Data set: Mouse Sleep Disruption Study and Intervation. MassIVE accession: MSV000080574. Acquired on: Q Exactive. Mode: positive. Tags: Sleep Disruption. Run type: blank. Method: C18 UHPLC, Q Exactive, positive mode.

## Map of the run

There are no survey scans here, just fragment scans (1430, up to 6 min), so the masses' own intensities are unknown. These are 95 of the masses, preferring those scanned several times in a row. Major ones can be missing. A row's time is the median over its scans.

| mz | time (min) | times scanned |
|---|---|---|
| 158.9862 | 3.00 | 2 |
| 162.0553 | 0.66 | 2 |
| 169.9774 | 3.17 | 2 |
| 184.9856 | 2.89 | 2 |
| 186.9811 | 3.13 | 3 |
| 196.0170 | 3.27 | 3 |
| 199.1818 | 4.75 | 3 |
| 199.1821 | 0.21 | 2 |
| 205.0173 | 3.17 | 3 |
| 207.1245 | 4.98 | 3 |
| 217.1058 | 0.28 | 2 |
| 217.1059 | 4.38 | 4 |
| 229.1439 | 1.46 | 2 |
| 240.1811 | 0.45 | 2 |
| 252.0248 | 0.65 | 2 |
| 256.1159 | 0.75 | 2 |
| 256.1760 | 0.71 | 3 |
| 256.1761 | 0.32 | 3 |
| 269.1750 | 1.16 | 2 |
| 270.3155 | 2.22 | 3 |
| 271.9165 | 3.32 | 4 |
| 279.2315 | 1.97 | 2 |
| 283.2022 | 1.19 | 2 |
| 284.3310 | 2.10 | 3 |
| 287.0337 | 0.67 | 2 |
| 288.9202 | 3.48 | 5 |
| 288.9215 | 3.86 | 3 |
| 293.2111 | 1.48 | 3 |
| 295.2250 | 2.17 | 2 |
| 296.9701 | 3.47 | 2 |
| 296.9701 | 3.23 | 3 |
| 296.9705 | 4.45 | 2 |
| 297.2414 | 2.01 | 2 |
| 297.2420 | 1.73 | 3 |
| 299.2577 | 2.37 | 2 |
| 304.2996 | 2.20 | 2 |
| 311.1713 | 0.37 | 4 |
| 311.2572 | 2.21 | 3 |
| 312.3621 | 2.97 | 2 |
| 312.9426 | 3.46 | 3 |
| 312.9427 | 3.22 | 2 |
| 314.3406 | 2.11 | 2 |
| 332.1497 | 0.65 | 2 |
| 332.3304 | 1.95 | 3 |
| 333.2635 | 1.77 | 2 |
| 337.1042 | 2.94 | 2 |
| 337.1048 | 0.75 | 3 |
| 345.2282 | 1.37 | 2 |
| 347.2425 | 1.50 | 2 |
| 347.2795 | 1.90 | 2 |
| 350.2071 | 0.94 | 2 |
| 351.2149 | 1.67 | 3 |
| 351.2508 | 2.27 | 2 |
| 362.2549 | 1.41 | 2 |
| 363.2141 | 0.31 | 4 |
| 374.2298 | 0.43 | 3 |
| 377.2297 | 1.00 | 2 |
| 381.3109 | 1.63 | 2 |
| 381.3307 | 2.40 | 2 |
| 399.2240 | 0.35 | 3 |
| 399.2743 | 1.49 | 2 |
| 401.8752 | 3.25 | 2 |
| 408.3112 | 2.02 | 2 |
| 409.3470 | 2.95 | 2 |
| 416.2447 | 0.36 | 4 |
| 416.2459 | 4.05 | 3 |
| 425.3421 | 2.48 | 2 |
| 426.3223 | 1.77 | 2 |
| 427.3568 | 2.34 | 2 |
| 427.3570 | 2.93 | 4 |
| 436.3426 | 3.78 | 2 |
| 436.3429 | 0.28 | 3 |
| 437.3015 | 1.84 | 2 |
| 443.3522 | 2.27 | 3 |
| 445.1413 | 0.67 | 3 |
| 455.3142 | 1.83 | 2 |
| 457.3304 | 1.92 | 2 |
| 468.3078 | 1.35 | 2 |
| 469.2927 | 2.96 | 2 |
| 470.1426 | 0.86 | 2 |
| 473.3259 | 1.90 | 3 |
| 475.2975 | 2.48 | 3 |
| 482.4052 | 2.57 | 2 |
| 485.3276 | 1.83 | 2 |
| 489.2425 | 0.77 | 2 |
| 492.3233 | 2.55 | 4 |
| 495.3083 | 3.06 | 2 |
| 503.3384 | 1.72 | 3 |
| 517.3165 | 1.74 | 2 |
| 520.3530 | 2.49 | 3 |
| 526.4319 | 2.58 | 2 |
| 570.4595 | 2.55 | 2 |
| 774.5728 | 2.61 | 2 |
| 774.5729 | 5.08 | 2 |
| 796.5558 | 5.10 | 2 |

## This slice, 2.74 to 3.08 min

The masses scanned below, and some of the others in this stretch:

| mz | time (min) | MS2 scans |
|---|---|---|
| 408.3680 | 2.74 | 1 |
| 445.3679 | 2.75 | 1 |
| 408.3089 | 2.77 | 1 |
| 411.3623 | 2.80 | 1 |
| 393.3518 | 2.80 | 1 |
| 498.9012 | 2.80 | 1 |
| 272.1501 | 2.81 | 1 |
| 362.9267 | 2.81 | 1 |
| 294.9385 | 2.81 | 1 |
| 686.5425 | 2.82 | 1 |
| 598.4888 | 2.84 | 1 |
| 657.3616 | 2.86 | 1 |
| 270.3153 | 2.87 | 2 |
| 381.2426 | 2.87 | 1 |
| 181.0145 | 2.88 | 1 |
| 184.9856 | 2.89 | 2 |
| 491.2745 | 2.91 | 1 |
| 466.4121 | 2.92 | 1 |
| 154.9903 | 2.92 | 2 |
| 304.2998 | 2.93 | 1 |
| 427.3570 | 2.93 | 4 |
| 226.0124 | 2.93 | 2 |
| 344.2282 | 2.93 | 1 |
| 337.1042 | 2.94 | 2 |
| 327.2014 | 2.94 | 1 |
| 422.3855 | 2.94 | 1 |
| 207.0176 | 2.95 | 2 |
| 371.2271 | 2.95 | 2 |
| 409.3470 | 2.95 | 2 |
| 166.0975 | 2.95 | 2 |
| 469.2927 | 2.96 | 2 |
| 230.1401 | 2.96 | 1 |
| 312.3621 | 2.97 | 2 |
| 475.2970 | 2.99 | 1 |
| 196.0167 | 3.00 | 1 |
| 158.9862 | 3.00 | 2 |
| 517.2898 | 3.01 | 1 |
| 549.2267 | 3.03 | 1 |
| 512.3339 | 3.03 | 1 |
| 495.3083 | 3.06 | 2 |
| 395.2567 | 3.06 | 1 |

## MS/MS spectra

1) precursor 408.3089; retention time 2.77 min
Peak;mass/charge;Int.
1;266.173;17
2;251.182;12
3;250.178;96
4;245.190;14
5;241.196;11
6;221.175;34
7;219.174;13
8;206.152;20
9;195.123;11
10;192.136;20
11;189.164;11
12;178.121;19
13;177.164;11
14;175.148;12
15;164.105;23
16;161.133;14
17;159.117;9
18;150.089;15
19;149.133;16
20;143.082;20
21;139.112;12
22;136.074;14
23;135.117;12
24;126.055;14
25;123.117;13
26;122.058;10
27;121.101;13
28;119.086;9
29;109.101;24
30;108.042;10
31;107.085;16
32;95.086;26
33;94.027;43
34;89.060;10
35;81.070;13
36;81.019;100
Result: Fragments with one fitting formula: 161.133 C12H17+, 159.117 C12H15+, 149.133 C11H17+, 139.112 C9H15O+, 135.117 C10H15+, 123.117 C9H15+, 121.101 C9H13+, 119.086 C9H11+, 109.101 C8H13+, 107.085 C8H11+, 95.086 C7H11+, 89.060 C4H9O2+, 81.070 C6H9+.

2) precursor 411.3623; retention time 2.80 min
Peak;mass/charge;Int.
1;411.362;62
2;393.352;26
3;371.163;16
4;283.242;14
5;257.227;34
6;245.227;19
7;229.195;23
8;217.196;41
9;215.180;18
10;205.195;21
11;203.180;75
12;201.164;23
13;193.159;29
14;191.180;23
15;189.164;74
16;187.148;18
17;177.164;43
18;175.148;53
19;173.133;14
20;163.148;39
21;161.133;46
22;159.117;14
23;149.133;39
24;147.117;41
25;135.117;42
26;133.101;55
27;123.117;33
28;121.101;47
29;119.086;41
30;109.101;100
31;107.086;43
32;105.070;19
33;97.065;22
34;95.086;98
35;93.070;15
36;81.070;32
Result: Ion formula C29H47O+; adduct and structure open. Class: Prenol lipids.
Annotated peaks: 81.070 C6H9+; 93.070 C7H9+; 95.086 C7H11+; 97.065 C6H9O+; 105.070 C8H9+; 107.086 C8H11+; 109.101 C8H13+; 119.086 C9H11+; 121.101 C9H13+; 123.117 C9H15+; 133.101 C10H13+; 135.117 C10H15+; 147.117 C11H15+; 149.133 C11H17+; 159.117 C12H15+; 161.133 C12H17+; 163.148 C12H19+; 173.133 C13H17+; 175.148 C13H19+; 177.164 C13H21+; 187.148 C14H19+; 189.164 C14H21+; 191.180 C14H23+; 193.159 C13H21O+; 201.164 C15H21+; 203.180 C15H23+; 205.195 C15H25+; 215.180 C16H23+; 217.196 C16H25+; 229.195 C17H25+; 245.227 C18H29+; 257.227 C19H29+; 283.242 C21H31+; 393.352 C29H45+; 411.362 C29H47O+ (precursor)

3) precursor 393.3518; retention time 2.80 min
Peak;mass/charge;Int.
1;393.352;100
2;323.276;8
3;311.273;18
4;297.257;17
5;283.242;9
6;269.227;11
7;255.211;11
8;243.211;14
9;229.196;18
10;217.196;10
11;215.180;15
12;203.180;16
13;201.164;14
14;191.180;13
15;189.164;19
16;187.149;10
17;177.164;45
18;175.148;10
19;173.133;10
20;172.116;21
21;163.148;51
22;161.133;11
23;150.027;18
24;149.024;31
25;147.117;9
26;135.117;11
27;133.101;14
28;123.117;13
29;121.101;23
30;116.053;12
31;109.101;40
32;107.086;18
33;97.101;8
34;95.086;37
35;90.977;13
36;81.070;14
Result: Ion formula C29H45+; adduct and structure open.
Annotated peaks: 81.070 C6H9+; 95.086 C7H11+; 97.101 C7H13+; 107.086 C8H11+; 109.101 C8H13+; 121.101 C9H13+; 123.117 C9H15+; 133.101 C10H13+; 135.117 C10H15+; 147.117 C11H15+; 161.133 C12H17+; 163.148 C12H19+; 173.133 C13H17+; 175.148 C13H19+; 177.164 C13H21+; 187.149 C14H19+; 189.164 C14H21+; 191.180 C14H23+; 201.164 C15H21+; 203.180 C15H23+; 215.180 C16H23+; 217.196 C16H25+; 229.196 C17H25+; 243.211 C18H27+; 255.211 C19H27+; 269.227 C20H29+; 283.242 C21H31+; 297.257 C22H33+; 311.273 C23H35+; 323.276 C24H35+; 393.352 C29H45+ (precursor)

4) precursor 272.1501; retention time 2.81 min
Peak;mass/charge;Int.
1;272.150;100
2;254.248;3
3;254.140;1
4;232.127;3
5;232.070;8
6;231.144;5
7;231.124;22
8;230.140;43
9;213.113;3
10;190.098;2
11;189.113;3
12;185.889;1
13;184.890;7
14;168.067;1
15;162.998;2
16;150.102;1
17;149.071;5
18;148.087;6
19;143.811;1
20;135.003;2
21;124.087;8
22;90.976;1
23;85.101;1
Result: Ion formula C14H18N5O+; adduct and structure open. Another ion of the same compound would help confirm this.
Annotated peaks: 124.087 C6H10N3+; 148.087 C8H10N3+; 149.071 C8H9N2O+; 189.113 C10H13N4+; 213.113 C12H13N4+; 230.140 C12H16N5+; 231.124 C12H15N4O+; 272.150 C14H18N5O+ (precursor)

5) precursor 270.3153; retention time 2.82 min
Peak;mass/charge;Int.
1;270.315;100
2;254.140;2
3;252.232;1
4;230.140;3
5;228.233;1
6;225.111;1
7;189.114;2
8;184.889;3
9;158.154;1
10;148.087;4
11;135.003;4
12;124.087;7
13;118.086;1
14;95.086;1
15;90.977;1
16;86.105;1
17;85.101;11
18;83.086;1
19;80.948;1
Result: Tentative composition C18H40N+.

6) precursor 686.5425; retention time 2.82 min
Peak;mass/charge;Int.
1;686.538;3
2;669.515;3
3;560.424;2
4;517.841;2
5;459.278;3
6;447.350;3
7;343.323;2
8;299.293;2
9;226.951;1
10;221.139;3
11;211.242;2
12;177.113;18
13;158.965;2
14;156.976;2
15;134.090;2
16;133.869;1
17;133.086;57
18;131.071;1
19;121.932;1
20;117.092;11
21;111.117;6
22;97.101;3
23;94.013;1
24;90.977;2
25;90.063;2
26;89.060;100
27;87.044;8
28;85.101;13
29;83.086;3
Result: Tentatively CCCCCCCCCCCCCCCOCCOCCOCCOCCOCCOCCOCCOCCOCCOCCO or a related isomer (C35H72O11, [M+NH4]+). Class: Organooxygen compounds.
Annotated peaks: 85.101 C6H13+; 87.044 C4H7O2+; 89.060 C4H9O2+; 111.117 C8H15+; 117.092 C6H13O2+; 133.086 C6H13O3+; 177.113 C8H17O4+; 686.538 C35H76NO11+ (precursor)

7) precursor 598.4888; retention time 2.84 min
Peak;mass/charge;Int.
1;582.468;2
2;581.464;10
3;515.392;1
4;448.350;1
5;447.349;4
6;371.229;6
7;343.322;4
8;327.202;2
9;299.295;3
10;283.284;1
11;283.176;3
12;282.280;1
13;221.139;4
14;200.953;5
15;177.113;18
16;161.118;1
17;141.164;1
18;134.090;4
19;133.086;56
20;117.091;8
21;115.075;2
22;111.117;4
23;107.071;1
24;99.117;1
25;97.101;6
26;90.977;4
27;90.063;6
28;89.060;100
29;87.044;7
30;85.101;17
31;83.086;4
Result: Tentatively CCCCCCCCCCCCCCCOCCOCCOCCOCCOCCOCCOCCOCCO or a related isomer (C31H64O9, [M+NH4]+). Class: Organooxygen compounds.
Annotated peaks: 83.086 C6H11+; 85.101 C6H13+; 87.044 C4H7O2+; 97.101 C7H13+; 117.091 C6H13O2+; 371.229 C16H35O9+; 581.464 C31H65O9+

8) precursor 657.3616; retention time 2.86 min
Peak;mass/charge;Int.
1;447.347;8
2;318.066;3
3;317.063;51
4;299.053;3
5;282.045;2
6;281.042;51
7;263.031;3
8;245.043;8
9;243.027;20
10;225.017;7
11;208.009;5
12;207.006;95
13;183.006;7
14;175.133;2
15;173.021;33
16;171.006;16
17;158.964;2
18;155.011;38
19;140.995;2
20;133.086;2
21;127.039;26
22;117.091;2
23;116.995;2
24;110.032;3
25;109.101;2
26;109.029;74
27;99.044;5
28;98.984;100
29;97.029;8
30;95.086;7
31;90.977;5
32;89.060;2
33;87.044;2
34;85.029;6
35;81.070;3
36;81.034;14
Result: Candidate ion formulas, none certain: C30H58O13P+, score 0.13. Fragments with one fitting formula: 95.086 C7H11+, 85.029 C4H5O2+.

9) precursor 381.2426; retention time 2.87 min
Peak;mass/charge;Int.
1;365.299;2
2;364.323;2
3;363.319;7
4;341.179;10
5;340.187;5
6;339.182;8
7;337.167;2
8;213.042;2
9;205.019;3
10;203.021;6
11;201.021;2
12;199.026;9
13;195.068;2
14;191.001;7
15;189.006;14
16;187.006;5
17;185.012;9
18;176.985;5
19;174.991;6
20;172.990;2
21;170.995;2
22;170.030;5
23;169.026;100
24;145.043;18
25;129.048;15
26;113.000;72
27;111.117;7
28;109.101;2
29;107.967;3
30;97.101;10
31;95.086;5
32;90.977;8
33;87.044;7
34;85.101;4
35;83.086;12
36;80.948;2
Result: Fragments with one fitting formula: 111.117 C8H15+, 97.101 C7H13+, 95.086 C7H11+, 87.044 C4H7O2+, 83.086 C6H11+.

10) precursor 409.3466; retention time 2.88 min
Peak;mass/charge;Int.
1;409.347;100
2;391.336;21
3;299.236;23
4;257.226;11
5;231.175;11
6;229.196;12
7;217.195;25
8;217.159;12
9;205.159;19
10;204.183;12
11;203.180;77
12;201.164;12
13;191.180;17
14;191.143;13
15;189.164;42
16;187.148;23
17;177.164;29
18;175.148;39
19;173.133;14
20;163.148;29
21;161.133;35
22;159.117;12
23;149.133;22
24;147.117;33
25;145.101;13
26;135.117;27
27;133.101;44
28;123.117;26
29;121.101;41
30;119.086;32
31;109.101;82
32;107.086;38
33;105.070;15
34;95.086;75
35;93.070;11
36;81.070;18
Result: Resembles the [M+H-H2O]+ spectrum of Beta-Boswellic acid (CC1CCC2(C)CCC3(C)C(=CCC4C5(C)CCC(O)C(C)(C(=O)O)C5CCC43C)C2C1C, m/z 439.3571); the precursor differs by -CH2O. That gives C29H45O+. The link is tentative.
Annotated peaks: 81.070 C6H9+; 93.070 C7H9+; 95.086 C7H11+; 105.070 C8H9+; 107.086 C8H11+; 109.101 C8H13+; 119.086 C9H11+; 121.101 C9H13+; 123.117 C9H15+; 133.101 C10H13+; 135.117 C10H15+; 145.101 C11H13+; 147.117 C11H15+; 149.133 C11H17+; 159.117 C12H15+; 161.133 C12H17+; 163.148 C12H19+; 173.133 C13H17+; 175.148 C13H19+; 177.164 C13H21+; 187.148 C14H19+; 189.164 C14H21+; 191.143 C13H19O+; 191.180 C14H23+; 201.164 C15H21+; 203.180 C15H23+; 205.159 C14H21O+; 217.159 C15H21O+; 217.195 C16H25+; 231.175 C16H23O+; 299.236 C21H31O+; 409.347 C29H45O+ (precursor)

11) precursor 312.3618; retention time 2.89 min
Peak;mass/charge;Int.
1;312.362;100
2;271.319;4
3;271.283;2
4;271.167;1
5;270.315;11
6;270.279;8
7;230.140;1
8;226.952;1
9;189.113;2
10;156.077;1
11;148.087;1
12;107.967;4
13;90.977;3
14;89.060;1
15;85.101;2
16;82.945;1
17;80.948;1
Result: Likely formula C21H45N ([M+H]+, ion C21H46N+).

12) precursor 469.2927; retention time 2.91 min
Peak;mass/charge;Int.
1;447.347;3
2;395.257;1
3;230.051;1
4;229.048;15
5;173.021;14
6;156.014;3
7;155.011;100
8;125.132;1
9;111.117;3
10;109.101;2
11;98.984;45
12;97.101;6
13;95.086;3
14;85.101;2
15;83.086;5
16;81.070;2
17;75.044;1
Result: [M+H]+ of LPG O-16:1, C22H45O8P.
Annotated peaks: 83.086 C6H11+; 97.101 C7H13+; 98.984 H4O4P+; 155.011 C3H8O5P+; 173.021 C3H10O6P+; 229.048 C6H14O7P+

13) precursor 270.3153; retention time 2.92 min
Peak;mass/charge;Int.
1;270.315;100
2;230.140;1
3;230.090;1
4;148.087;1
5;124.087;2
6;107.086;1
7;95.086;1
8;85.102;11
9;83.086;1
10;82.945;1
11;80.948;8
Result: Tentative composition C18H40N+. The call may need more than this one scan.

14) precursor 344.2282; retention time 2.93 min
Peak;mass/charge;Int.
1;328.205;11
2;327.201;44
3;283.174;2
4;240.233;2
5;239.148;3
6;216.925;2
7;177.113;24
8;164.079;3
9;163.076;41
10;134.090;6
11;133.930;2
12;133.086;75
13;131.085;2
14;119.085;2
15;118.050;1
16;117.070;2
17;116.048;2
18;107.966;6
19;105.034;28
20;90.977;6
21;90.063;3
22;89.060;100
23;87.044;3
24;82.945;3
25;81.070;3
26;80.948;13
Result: Likely heptaethylene glycol, OCCOCCOCCOCCOCCOCCOCCO (C14H30O8, [M+NH4]+). Class: Organooxygen compounds.
Annotated peaks: 89.060 C4H9O2+ from *CCOCCO; 105.034 C7H5O+; 133.086 C6H13O3+ from *CCOCCOCCO; 163.076 C10H11O2+; 177.113 C8H17O4+ from *CCOCCOCCOCCO; 327.201 C14H31O8+
Chance of each structure for C14H30O8 [M+NH4]+: heptaethylene glycol, OCCOCCOCCOCCOCCOCCOCCO: 86%; other: 14%

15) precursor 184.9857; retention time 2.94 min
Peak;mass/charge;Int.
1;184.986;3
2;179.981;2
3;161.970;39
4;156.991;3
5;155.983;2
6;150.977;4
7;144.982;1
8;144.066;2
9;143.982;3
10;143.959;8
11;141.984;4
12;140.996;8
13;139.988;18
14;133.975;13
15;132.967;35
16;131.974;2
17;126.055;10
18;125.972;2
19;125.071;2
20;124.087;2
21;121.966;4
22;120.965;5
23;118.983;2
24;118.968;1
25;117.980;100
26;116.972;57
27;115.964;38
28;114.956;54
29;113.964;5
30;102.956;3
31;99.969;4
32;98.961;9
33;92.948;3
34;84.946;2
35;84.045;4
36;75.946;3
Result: Likely inorganic or metal-containing ion.

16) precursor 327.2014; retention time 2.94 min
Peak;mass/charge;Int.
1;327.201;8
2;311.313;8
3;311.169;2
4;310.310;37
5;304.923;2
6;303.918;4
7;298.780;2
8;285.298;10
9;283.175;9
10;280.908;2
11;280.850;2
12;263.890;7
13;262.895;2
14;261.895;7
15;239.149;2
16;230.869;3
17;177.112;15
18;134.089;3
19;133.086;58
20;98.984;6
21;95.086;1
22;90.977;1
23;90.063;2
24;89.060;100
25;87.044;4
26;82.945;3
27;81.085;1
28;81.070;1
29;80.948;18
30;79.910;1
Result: Likely heptaethylene glycol, OCCOCCOCCOCCOCCOCCOCCO (C14H30O8, [M+H]+). A better scan would help confirm this.
Annotated peaks: 89.060 C4H9O2+ from *CCOCCO; 133.086 C6H13O3+ from *CCOCCOCCO; 177.112 C8H17O4+ from *CCOCCOCCOCCO; 283.175 C12H27O7+; 327.201 C14H31O8+ (precursor)
Chance of each structure for C14H30O8 [M+H]+: heptaethylene glycol, OCCOCCOCCOCCOCCOCCOCCO: 86%; other: 14%

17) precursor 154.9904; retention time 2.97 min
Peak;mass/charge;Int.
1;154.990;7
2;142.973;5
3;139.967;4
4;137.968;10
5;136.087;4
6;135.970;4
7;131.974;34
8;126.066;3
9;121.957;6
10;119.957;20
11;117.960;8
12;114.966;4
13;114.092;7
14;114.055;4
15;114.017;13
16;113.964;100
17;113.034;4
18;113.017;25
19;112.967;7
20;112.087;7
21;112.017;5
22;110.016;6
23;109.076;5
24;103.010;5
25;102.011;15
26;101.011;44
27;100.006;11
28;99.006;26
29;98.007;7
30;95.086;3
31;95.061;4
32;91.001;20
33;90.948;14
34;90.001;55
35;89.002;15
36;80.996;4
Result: Reads as iron adduct ion (FeC4H7N2O+).

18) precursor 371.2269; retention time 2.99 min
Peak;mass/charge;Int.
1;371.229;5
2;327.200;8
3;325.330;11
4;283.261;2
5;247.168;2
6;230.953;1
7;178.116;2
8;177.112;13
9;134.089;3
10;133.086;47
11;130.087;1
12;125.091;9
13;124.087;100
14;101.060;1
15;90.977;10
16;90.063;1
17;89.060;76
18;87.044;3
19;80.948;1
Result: Tentative composition C16H35O9+. A better scan would help confirm this.
Annotated peaks: 89.060 C4H9O2+; 133.086 C6H13O3+; 177.112 C8H17O4+; 327.200 C14H31O8+; 371.229 C16H35O9+ (precursor)

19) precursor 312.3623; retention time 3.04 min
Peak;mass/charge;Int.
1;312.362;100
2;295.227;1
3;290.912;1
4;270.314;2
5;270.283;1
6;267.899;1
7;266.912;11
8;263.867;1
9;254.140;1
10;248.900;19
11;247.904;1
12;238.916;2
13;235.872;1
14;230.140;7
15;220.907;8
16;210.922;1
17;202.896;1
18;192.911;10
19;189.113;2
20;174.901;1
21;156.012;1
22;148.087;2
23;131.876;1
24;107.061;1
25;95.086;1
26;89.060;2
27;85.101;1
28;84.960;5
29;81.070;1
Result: Tentative composition C21H46N+. A better scan would help confirm this.

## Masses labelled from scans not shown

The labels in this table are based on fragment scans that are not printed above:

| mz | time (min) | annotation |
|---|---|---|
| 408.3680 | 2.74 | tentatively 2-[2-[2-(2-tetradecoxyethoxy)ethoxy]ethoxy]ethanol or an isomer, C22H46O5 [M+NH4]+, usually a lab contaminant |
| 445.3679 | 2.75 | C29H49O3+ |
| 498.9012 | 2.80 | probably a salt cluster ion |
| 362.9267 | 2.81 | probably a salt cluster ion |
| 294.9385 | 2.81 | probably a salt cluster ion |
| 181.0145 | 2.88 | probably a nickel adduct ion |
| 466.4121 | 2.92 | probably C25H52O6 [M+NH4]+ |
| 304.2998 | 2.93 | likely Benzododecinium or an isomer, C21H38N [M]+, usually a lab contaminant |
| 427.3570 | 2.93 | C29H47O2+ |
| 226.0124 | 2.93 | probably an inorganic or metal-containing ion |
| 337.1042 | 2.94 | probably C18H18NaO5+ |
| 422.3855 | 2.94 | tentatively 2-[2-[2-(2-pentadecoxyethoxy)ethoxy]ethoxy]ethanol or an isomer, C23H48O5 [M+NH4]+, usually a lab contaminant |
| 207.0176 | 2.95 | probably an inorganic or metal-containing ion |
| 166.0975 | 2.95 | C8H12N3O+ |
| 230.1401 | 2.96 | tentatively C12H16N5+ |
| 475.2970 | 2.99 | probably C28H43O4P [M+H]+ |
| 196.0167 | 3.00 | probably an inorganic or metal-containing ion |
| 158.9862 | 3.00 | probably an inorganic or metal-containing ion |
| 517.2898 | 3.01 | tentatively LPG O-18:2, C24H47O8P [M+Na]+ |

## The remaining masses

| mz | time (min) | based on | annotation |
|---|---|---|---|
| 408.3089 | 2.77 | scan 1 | unknown |
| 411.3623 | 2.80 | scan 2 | C29H47O+ |
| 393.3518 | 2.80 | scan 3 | C29H45+ |
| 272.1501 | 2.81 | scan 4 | probably C14H18N5O+ |
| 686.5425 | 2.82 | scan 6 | tentatively CCCCCCCCCCCCCCCOCCOCCOCCOCCOCCOCCOCCOCCOCCOCCO or an isomer, C35H72O11 [M+NH4]+, usually a lab contaminant |
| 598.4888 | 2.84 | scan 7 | tentatively CCCCCCCCCCCCCCCOCCOCCOCCOCCOCCOCCOCCOCCO or an isomer, C31H64O9 [M+NH4]+, usually a lab contaminant |
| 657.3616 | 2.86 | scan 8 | unknown |
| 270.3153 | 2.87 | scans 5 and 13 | tentatively C18H40N+ |
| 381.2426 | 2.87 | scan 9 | unknown |
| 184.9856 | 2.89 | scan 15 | probably an inorganic or metal-containing ion |
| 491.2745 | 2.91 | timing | probably [M+Na]+ of the molecule that gives 469.2927 (LPG O-16:1) |
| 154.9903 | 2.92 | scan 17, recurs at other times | probably an iron adduct ion (perhaps background, or a peak's tail) |
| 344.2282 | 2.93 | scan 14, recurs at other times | likely heptaethylene glycol, C14H30O8 [M+NH4]+, usually a lab contaminant (perhaps background, or a peak's tail) |
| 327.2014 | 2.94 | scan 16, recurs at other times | likely heptaethylene glycol, C14H30O8 [M+H]+, usually a lab contaminant (perhaps background, or a peak's tail) |
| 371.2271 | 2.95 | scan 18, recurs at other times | tentatively C16H35O9+ (perhaps background, or a peak's tail) |
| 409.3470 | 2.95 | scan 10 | C29H45O+ |
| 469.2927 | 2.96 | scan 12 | LPG O-16:1, C22H45O8P [M+H]+ |
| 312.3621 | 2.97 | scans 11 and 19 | probably C21H45N [M+H]+ |
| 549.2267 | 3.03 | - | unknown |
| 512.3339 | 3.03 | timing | probably [M+NH4]+ of the molecule that gives 517.2898 (tentatively LPG O-18:2) |
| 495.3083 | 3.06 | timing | probably [M+H]+ of the molecule that gives 517.2898 (tentatively LPG O-18:2) |
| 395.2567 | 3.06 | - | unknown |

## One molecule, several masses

- At 2.96 min, 2 masses probably come from one molecule, LPG O-16:1 (C22H45O8P): 469.2927 [M+H]+ and 491.2745 [M+Na]+.
- At 3.01 min, 3 masses probably come from one molecule, tentatively LPG O-18:2 (C24H47O8P): 517.2898 [M+Na]+, 495.3083 [M+H]+ and 512.3339 [M+NH4]+.